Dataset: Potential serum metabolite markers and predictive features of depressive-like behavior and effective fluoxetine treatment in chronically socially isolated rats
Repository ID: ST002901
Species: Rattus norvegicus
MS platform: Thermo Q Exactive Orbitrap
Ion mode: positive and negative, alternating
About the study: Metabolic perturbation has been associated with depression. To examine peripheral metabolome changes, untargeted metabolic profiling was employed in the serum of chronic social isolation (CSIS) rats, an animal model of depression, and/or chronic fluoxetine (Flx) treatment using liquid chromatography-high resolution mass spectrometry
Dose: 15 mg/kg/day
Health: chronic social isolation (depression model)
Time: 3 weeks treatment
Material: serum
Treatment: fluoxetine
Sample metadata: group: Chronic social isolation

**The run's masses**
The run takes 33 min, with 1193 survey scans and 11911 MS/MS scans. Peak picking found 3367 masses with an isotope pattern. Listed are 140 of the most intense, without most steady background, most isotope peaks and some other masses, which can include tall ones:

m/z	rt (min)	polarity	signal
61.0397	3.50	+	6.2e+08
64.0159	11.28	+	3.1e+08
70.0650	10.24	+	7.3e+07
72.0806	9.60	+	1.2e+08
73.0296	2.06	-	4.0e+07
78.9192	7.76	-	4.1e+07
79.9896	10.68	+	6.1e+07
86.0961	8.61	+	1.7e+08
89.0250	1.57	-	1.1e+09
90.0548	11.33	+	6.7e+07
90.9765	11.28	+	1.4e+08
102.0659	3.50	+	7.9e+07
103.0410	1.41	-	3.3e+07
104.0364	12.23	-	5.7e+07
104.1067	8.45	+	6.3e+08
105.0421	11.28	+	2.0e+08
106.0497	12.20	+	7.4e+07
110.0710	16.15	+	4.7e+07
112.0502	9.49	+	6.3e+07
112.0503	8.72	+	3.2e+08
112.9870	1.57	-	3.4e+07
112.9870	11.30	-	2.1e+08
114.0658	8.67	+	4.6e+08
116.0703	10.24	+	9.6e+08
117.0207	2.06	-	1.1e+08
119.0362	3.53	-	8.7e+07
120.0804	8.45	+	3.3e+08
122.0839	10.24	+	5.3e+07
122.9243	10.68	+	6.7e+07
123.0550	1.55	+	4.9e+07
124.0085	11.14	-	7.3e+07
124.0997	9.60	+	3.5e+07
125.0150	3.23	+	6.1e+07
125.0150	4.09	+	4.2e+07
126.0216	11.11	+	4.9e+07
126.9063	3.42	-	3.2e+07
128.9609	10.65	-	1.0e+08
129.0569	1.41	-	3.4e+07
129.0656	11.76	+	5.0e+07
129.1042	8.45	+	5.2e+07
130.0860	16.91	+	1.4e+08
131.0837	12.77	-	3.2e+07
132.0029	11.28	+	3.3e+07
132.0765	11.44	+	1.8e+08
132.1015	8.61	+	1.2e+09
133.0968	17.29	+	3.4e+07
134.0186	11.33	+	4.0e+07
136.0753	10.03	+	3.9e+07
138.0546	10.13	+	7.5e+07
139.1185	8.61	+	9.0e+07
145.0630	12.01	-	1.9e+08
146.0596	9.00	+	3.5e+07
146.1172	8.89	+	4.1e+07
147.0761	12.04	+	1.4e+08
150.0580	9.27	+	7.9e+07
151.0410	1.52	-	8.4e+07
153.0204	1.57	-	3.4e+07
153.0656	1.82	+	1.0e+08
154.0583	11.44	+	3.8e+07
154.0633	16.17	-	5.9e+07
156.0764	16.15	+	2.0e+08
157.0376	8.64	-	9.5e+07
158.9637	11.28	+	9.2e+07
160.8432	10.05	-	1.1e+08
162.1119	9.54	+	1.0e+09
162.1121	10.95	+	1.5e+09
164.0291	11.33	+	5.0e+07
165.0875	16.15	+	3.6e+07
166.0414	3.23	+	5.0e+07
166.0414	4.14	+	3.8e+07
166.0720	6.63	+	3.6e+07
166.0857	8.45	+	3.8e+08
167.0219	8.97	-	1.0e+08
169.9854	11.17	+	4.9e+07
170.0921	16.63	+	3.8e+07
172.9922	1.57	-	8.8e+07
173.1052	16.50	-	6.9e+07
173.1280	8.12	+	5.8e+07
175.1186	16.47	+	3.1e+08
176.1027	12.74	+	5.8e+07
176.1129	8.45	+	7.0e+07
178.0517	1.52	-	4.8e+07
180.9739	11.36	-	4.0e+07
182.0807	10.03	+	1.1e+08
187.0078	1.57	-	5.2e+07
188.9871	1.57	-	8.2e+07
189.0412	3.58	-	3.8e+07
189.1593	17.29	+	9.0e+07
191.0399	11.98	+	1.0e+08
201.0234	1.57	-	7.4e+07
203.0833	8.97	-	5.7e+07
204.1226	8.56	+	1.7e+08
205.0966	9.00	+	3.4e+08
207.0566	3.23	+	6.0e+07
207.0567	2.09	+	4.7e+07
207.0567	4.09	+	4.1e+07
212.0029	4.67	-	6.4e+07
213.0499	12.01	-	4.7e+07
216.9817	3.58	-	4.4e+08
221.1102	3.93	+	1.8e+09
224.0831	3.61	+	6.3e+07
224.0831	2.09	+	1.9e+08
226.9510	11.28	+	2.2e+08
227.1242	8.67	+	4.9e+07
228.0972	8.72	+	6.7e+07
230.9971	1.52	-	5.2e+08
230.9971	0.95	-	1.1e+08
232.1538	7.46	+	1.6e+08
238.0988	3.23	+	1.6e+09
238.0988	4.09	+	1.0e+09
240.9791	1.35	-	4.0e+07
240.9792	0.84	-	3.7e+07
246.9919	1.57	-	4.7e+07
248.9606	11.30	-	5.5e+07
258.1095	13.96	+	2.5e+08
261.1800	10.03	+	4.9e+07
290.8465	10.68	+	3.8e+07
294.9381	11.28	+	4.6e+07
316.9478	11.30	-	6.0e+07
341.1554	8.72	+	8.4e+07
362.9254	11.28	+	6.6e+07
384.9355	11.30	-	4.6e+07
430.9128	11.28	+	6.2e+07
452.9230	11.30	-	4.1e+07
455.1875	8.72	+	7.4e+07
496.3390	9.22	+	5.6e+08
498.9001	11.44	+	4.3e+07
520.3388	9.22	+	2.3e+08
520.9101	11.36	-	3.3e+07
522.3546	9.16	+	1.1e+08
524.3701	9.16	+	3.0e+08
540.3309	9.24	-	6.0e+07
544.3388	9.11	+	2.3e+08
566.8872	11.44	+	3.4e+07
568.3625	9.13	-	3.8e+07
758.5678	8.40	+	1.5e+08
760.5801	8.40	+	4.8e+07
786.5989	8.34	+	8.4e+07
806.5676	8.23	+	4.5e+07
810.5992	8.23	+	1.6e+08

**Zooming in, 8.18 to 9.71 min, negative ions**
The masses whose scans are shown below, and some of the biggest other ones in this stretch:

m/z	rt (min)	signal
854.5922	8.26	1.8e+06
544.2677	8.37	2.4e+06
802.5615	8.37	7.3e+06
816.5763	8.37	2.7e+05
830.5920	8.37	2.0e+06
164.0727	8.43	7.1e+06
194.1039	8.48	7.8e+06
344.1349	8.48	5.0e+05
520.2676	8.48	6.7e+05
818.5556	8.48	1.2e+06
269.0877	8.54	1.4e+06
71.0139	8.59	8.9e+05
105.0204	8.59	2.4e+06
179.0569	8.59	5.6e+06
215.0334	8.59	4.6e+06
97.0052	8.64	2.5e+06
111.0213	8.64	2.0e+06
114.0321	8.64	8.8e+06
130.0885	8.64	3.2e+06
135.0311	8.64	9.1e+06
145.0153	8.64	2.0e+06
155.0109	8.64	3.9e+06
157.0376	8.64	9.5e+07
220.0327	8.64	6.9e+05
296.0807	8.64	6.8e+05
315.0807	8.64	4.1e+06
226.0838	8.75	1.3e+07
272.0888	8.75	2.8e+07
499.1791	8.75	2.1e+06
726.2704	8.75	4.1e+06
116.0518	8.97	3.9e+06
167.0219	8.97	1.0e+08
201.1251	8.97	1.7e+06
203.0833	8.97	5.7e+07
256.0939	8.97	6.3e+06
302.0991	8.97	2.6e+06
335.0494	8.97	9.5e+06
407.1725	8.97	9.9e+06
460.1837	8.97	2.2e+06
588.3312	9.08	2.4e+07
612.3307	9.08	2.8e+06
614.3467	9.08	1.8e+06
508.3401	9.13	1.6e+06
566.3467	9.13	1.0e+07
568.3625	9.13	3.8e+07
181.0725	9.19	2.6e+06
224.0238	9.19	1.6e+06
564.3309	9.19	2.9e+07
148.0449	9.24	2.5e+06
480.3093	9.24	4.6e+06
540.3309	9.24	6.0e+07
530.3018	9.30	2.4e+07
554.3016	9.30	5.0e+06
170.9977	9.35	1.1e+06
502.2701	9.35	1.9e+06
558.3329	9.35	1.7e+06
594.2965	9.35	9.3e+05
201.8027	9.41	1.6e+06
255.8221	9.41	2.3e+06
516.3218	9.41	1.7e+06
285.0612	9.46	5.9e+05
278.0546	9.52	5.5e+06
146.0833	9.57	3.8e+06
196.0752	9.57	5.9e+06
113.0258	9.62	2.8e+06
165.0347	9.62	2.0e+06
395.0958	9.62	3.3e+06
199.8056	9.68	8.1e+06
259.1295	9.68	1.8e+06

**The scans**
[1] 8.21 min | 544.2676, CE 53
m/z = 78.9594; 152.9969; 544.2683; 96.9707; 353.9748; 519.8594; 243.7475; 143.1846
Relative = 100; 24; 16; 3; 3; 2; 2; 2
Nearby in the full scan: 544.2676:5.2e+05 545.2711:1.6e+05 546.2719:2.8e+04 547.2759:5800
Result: Likely formula C26H44NO9P ([M-H]-, ion C26H43NO9P-). Confidence 0.96.
Fragment ions:
  78.9594 O3P-
  152.9969 C3H6O5P-
  544.2683 C26H43NO9P- (precursor)

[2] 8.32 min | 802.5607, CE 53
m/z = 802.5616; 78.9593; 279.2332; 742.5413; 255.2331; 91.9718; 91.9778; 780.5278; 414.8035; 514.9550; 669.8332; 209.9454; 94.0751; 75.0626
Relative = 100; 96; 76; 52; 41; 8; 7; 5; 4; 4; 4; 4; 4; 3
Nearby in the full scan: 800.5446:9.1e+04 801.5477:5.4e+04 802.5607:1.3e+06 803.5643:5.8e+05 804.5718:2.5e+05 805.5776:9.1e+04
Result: Level 3: PC 16:0_18:2 | C42H80NO8P | [M+HCOO]-.
Fragment ions:
  78.9593 O3P-
  209.9454 C3HNO8P-
  255.2331 C16H31O2-
  279.2332 C18H31O2-
  742.5413 C41H77NO8P-
  802.5616 C43H81NO10P- (precursor)

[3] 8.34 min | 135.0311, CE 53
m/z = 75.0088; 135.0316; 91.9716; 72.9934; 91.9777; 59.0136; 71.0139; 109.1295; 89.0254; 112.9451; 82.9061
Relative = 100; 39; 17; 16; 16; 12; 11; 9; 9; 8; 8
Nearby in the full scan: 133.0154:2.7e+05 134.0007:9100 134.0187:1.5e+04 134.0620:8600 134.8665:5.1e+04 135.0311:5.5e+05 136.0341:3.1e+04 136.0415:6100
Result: Ion formula probably C5H3N4O-. A better scan would help confirm this. Much of the strong signal is not assigned to this ion.

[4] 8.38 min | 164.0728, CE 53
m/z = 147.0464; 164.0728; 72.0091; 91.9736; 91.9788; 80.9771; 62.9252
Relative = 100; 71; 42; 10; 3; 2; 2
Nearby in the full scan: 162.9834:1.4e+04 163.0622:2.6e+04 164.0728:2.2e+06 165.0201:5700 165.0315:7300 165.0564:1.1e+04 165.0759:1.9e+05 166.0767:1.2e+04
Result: Mass differences fit NH3 to 147.0464.

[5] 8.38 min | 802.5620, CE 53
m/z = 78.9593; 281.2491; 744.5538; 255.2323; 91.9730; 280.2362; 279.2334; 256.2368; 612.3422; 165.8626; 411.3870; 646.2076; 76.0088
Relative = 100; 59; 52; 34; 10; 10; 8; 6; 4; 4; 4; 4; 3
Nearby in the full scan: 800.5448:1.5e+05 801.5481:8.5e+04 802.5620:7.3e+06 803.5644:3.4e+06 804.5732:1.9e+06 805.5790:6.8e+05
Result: Likely formula C42H80NO8P ([M+HCOO]-, ion C43H81NO10P-). A better scan would help confirm this. Confidence 0.79.
Fragment ions:
  78.9593 O3P-
  279.2334 C18H31O2-
  281.2491 C18H33O2-

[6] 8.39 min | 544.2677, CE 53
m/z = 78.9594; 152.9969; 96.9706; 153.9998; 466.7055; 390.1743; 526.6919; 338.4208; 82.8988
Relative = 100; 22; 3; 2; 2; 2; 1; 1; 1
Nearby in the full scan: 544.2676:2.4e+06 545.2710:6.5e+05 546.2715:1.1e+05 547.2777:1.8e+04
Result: Likely formula C26H44NO9P ([M-H]-, ion C26H43NO9P-). Confidence 0.96.
Fragment ions:
  78.9594 O3P-
  152.9969 C3H6O5P-

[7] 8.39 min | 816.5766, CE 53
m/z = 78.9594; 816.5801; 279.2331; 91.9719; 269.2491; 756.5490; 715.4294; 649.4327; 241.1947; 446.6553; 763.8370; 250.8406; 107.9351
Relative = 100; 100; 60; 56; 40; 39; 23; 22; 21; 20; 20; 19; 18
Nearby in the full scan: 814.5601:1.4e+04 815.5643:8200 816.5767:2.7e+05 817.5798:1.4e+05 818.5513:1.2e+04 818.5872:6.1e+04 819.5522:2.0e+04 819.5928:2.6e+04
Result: Ion formula probably C44H83NO10P-.
Fragment ions:
  78.9594 O3P-
  269.2491 C17H33O2-
  279.2331 C18H31O2-
  816.5801 C44H83NO10P- (precursor)

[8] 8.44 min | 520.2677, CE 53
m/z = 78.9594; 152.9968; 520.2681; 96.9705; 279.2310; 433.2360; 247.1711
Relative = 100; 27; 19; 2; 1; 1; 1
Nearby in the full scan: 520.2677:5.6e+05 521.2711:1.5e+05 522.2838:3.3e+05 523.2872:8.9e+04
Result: Likely formula C24H44NO9P ([M-H]-, ion C24H43NO9P-). Confidence 0.74.
Fragment ions:
  78.9594 O3P-
  152.9968 C3H6O5P-
  520.2681 C24H43NO9P- (precursor)

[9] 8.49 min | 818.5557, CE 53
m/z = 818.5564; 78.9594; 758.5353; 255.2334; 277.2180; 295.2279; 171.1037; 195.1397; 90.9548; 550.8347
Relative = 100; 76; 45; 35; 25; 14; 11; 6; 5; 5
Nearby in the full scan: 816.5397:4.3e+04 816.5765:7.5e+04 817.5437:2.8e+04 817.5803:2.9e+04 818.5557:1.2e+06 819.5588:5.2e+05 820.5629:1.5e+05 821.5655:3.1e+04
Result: Tentatively the lipid PC 34:2;O (C42H80NO9P, [M+HCOO]-). Confidence 0.68.
Fragment ions:
  78.9594 O3P-
  171.1037 C9H15O3-
  195.1397 C12H19O2-
  255.2334 C16H31O2-
  277.2180 C18H29O2-
  295.2279 C18H31O3-
  758.5353 C41H77NO9P-
  818.5564 C43H81NO11P- (precursor)

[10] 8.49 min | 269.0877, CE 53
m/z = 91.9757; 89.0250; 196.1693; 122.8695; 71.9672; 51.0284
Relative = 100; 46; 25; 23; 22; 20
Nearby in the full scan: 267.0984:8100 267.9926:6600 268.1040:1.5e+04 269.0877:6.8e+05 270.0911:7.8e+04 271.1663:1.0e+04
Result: Ion formula probably C9H17O9-. A better scan would help confirm this. Confidence 0.86.
Fragment ions:
  89.0250 C3H5O3-

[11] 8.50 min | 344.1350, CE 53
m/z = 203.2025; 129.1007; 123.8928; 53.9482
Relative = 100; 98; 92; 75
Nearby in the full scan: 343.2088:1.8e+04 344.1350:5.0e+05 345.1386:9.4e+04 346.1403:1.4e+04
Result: Ion formula probably C15H22NO8-. A better scan would help confirm this. Much of the strong signal is not assigned to this ion.

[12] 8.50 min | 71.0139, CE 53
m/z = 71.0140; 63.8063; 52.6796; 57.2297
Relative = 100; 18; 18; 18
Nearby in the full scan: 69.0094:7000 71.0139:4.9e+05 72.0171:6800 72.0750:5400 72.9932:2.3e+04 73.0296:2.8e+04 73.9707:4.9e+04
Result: Ion formula probably C3H3O2-. Another ion of the same compound would help confirm this.

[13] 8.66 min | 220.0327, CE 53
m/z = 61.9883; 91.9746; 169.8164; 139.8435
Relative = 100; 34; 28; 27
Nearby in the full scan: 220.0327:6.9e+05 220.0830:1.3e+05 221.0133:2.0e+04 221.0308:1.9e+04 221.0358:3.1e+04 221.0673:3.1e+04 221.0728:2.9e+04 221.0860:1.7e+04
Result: Likely inorganic or metal-containing ion. Confidence 0.65.

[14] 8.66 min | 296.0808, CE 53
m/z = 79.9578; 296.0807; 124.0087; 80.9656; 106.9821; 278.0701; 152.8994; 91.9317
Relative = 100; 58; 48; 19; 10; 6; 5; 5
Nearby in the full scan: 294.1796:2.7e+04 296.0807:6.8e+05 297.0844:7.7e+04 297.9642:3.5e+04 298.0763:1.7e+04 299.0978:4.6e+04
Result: Likely formula C10H19NO7S ([M-H]-, ion C10H18NO7S-). Confidence 0.98.
Fragment ions:
  80.9656 HO3S-
  106.9821 C2H3O3S-
  296.0807 C10H18NO7S- (precursor)

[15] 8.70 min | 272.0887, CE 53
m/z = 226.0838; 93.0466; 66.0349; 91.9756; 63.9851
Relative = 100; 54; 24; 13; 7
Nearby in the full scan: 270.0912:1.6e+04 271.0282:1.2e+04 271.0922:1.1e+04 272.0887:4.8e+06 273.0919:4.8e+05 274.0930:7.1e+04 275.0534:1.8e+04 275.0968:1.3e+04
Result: Composition C10H14N3O6-; not identified further. Confidence 0.99.
Fragment ions:
  66.0349 C4H4N-
  93.0466 C5H5N2-
  226.0838 C9H12N3O4-

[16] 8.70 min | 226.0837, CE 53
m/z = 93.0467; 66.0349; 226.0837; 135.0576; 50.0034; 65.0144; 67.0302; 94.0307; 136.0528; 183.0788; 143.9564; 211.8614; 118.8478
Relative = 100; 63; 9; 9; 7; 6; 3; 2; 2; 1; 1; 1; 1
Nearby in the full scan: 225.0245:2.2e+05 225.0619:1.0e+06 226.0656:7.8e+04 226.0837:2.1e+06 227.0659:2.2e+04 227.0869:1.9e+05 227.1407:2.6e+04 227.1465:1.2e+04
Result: Comes out with scan 15, which has this ion among its fragments, so it may be a piece broken off in the ion source. Going by this scan only: Likely Deoxycytidine, N=c1ccn(C2CC(O)C(CO)O2)c(O)n1 (C9H13N3O4, [M-H]-). Confidence 0.89. Likely class: Pyrimidine nucleosides.
Candidates for C9H13N3O4 [M-H]-, with the chance of each:
  Deoxycytidine, N=c1ccn(C2CC(O)C(CO)O2)c(O)n1 (89%)
  not listed (11%)
Fragment ions:
  50.0034 C3N-
  65.0144 C3HN2-
  66.0349 C4H4N-
  93.0467 C5H5N2-
  135.0576 C7H7N2O-
  226.0837 C9H12N3O4- (precursor)

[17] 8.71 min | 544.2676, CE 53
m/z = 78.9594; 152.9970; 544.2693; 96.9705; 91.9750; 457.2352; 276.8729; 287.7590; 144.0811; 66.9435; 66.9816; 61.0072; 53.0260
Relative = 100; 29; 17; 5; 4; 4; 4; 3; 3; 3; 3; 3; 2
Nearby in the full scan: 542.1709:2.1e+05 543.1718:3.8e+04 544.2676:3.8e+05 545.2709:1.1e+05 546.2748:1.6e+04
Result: [M-H]- of LPS 20:4, C26H44NO9P. Confidence 0.91.
Fragment ions:
  78.9594 O3P-
  96.9705 H2O4P-
  152.9970 C3H6O5P-
  544.2693 C26H43NO9P- (precursor)

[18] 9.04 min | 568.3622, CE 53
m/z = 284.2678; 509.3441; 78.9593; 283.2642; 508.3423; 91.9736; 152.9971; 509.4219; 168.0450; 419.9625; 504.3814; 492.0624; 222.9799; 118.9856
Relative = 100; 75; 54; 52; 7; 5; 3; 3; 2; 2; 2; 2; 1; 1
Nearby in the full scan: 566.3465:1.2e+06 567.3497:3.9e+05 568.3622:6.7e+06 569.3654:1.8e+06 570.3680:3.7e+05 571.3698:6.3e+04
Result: Level 3: LPC 18:0 | C26H54NO7P | [M+HCOO]-. The spectrum gives chain length, not branching or attachment site.
Fragment ions:
  78.9593 O3P-
  283.2642 C18H35O2-
  508.3423 C25H51NO7P-

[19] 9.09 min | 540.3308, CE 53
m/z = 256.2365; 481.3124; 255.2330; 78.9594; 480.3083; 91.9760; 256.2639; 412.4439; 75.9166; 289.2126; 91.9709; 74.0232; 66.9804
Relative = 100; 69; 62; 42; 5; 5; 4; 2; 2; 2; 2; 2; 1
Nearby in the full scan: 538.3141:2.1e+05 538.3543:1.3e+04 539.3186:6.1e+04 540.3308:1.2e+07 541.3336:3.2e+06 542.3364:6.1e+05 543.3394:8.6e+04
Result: Lipid: LPC 16:0 (C24H50NO7P, [M+HCOO]-).
Fragment ions:
  78.9594 O3P-
  255.2330 C16H31O2-

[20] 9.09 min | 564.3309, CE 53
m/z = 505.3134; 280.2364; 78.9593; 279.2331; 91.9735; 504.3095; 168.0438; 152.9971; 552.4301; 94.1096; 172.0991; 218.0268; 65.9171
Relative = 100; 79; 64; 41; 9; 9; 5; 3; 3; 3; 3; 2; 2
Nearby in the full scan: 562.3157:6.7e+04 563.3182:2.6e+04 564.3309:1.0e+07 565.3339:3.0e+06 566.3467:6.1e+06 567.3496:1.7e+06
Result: LPC 18:2, C26H50NO7P, [M+HCOO]-; lysophosphatidylcholine by its class-specific fragments.
Fragment ions:
  78.9593 O3P-
  168.0438 C4H11NO4P-
  279.2331 C18H31O2-
  504.3095 C25H47NO7P-

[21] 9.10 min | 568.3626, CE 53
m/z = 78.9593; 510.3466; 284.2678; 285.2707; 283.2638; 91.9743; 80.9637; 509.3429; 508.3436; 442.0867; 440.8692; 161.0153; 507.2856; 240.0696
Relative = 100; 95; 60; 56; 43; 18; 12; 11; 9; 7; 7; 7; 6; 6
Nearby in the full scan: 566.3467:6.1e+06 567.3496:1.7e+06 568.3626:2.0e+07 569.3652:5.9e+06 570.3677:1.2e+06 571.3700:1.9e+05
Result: [M+HCOO]- of LPC 18:0, C26H54NO7P (rule-based lipid annotation). The spectrum gives chain length, not branching or attachment site.
Fragment ions:
  78.9593 O3P-
  508.3436 C25H51NO7P-

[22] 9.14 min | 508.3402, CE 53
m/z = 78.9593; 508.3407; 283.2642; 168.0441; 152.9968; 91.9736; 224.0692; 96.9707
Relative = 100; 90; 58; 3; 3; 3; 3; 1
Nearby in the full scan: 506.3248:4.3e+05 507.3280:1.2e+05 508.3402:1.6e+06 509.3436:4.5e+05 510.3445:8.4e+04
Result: Ion formula probably C25H51NO7P-. Confidence 0.83.
Fragment ions:
  78.9593 O3P-
  283.2642 C18H35O2-
  508.3407 C25H51NO7P- (precursor)

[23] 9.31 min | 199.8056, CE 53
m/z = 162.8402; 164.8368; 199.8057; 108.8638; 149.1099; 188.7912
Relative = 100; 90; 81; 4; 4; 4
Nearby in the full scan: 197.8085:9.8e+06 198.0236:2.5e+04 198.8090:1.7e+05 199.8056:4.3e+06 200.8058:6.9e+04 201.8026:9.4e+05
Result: Likely inorganic or metal-containing ion. A better scan would help confirm this. Confidence 0.78.

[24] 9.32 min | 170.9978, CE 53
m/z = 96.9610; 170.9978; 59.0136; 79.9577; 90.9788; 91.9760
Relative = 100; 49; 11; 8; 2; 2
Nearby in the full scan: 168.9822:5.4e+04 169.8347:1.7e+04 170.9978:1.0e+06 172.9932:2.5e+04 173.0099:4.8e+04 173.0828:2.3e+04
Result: Ion formula probably C3H7O6S-. Confidence 0.82.
Fragment ions:
  59.0136 C2H3O2-
  96.9610 HO4S-
  170.9978 C3H7O6S- (precursor)

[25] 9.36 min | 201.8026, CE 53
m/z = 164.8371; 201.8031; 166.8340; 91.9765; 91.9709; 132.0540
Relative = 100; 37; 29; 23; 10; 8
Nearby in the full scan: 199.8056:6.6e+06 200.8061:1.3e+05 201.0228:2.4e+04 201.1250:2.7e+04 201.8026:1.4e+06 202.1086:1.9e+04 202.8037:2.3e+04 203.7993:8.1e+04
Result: Likely inorganic or metal-containing ion. Confidence 0.80.

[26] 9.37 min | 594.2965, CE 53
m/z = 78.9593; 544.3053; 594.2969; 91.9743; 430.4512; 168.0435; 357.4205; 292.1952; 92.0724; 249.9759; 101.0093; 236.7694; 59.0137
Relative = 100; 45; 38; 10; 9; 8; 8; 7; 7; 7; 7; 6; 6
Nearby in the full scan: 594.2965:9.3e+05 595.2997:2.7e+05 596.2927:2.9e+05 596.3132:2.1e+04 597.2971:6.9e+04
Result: No annotation.

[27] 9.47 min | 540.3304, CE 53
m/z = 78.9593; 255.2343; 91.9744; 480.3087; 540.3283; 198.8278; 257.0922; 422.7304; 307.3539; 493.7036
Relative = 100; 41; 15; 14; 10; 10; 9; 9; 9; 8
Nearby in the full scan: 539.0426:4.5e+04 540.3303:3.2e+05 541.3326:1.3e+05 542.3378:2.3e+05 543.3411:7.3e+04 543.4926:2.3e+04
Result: lysophosphatidylcholine; LPC 16:0; C24H50NO7P; [M+HCOO]-.
Fragment ions:
  78.9593 O3P-
  255.2343 C16H31O2-
  540.3283 C25H51NO9P- (precursor)

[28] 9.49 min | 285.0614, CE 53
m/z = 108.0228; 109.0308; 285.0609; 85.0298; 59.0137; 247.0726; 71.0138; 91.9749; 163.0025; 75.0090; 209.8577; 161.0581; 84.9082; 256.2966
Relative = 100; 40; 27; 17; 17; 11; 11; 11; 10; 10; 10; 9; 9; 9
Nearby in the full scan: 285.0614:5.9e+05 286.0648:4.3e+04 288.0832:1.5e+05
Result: Ranked ion formulas (unconfirmed): C10H13ClF3N2O2- 0.10. Mass differences fit C6H8O6 to 109.0308.

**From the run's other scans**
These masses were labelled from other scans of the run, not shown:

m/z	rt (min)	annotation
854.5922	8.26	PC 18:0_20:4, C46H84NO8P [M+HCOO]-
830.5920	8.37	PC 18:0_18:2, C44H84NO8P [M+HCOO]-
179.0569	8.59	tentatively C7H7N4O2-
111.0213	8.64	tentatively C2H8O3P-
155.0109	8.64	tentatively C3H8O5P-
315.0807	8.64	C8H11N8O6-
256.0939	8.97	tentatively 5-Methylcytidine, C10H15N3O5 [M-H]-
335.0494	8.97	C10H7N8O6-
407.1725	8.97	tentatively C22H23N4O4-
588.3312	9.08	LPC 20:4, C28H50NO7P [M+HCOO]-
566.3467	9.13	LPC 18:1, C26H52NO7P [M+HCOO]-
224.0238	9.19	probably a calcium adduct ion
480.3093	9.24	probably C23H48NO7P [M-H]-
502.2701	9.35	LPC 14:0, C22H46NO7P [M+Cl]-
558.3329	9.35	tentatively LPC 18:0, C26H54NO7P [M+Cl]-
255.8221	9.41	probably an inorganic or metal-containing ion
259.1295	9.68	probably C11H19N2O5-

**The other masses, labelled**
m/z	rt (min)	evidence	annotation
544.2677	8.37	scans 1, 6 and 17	LPS 20:4, C26H44NO9P [M-H]-
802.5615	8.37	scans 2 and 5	PC 16:0_18:2, C42H80NO8P [M+HCOO]-
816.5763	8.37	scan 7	tentatively C44H83NO10P-
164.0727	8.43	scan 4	unknown
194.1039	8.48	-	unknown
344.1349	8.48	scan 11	tentatively C15H22NO8- (the spectrum may be mixed)
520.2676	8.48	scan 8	probably C24H44NO9P [M-H]-
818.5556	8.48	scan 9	tentatively PC 34:2;O, C42H80NO9P [M+HCOO]-
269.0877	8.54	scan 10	tentatively C9H17O9-
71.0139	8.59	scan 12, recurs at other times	tentatively C3H3O2- (perhaps background, or a peak's tail)
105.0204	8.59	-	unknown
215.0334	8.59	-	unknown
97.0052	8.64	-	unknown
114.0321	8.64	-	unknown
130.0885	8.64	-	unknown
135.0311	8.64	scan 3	tentatively C5H3N4O- (the spectrum may be mixed)
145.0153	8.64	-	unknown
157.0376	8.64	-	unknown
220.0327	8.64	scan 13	probably an inorganic or metal-containing ion
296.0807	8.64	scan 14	probably C10H19NO7S [M-H]-
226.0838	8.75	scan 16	likely Deoxycytidine, C9H13N3O4 [M-H]-
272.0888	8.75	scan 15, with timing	probably [M+HCOO]- of the molecule that gives 226.0838 (likely Deoxycytidine)
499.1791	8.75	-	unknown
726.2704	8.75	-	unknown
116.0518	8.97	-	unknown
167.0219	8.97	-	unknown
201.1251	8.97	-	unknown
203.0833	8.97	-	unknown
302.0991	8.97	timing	probably [M+HCOO]- of the molecule that gives 256.0939 (tentatively 5-Methylcytidine)
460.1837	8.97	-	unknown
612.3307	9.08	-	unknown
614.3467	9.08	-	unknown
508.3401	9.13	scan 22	tentatively C25H51NO7P-
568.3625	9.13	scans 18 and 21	LPC 18:0, C26H54NO7P [M+HCOO]-
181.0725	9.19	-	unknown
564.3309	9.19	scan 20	LPC 18:2, C26H50NO7P [M+HCOO]-
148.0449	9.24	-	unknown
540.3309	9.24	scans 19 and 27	LPC 16:0, C24H50NO7P [M+HCOO]-
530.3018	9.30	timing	probably [M+Cl]- of the molecule that gives 540.3309 (LPC 16:0)
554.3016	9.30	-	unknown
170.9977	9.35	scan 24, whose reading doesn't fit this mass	unknown
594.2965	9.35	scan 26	unknown
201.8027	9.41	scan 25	probably an inorganic or metal-containing ion
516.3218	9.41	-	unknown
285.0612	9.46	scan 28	unknown
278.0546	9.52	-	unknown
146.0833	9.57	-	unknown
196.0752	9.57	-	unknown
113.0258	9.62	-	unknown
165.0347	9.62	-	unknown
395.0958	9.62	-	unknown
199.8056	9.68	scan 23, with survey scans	probably an isotope peak of 197.8086

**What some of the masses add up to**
- At 8.75 min, 2 masses probably come from one molecule, likely Deoxycytidine (C9H13N3O4): 226.0838 [M-H]- and 272.0888 [M+HCOO]-.
- At 8.97 min, 2 masses probably come from one molecule, tentatively 5-Methylcytidine (C10H15N3O5): 256.0939 [M-H]- and 302.0991 [M+HCOO]-.
- At 9.24 min, 2 masses probably come from one molecule, LPC 16:0 (C24H50NO7P): 540.3309 [M+HCOO]- and 530.3018 [M+Cl]-.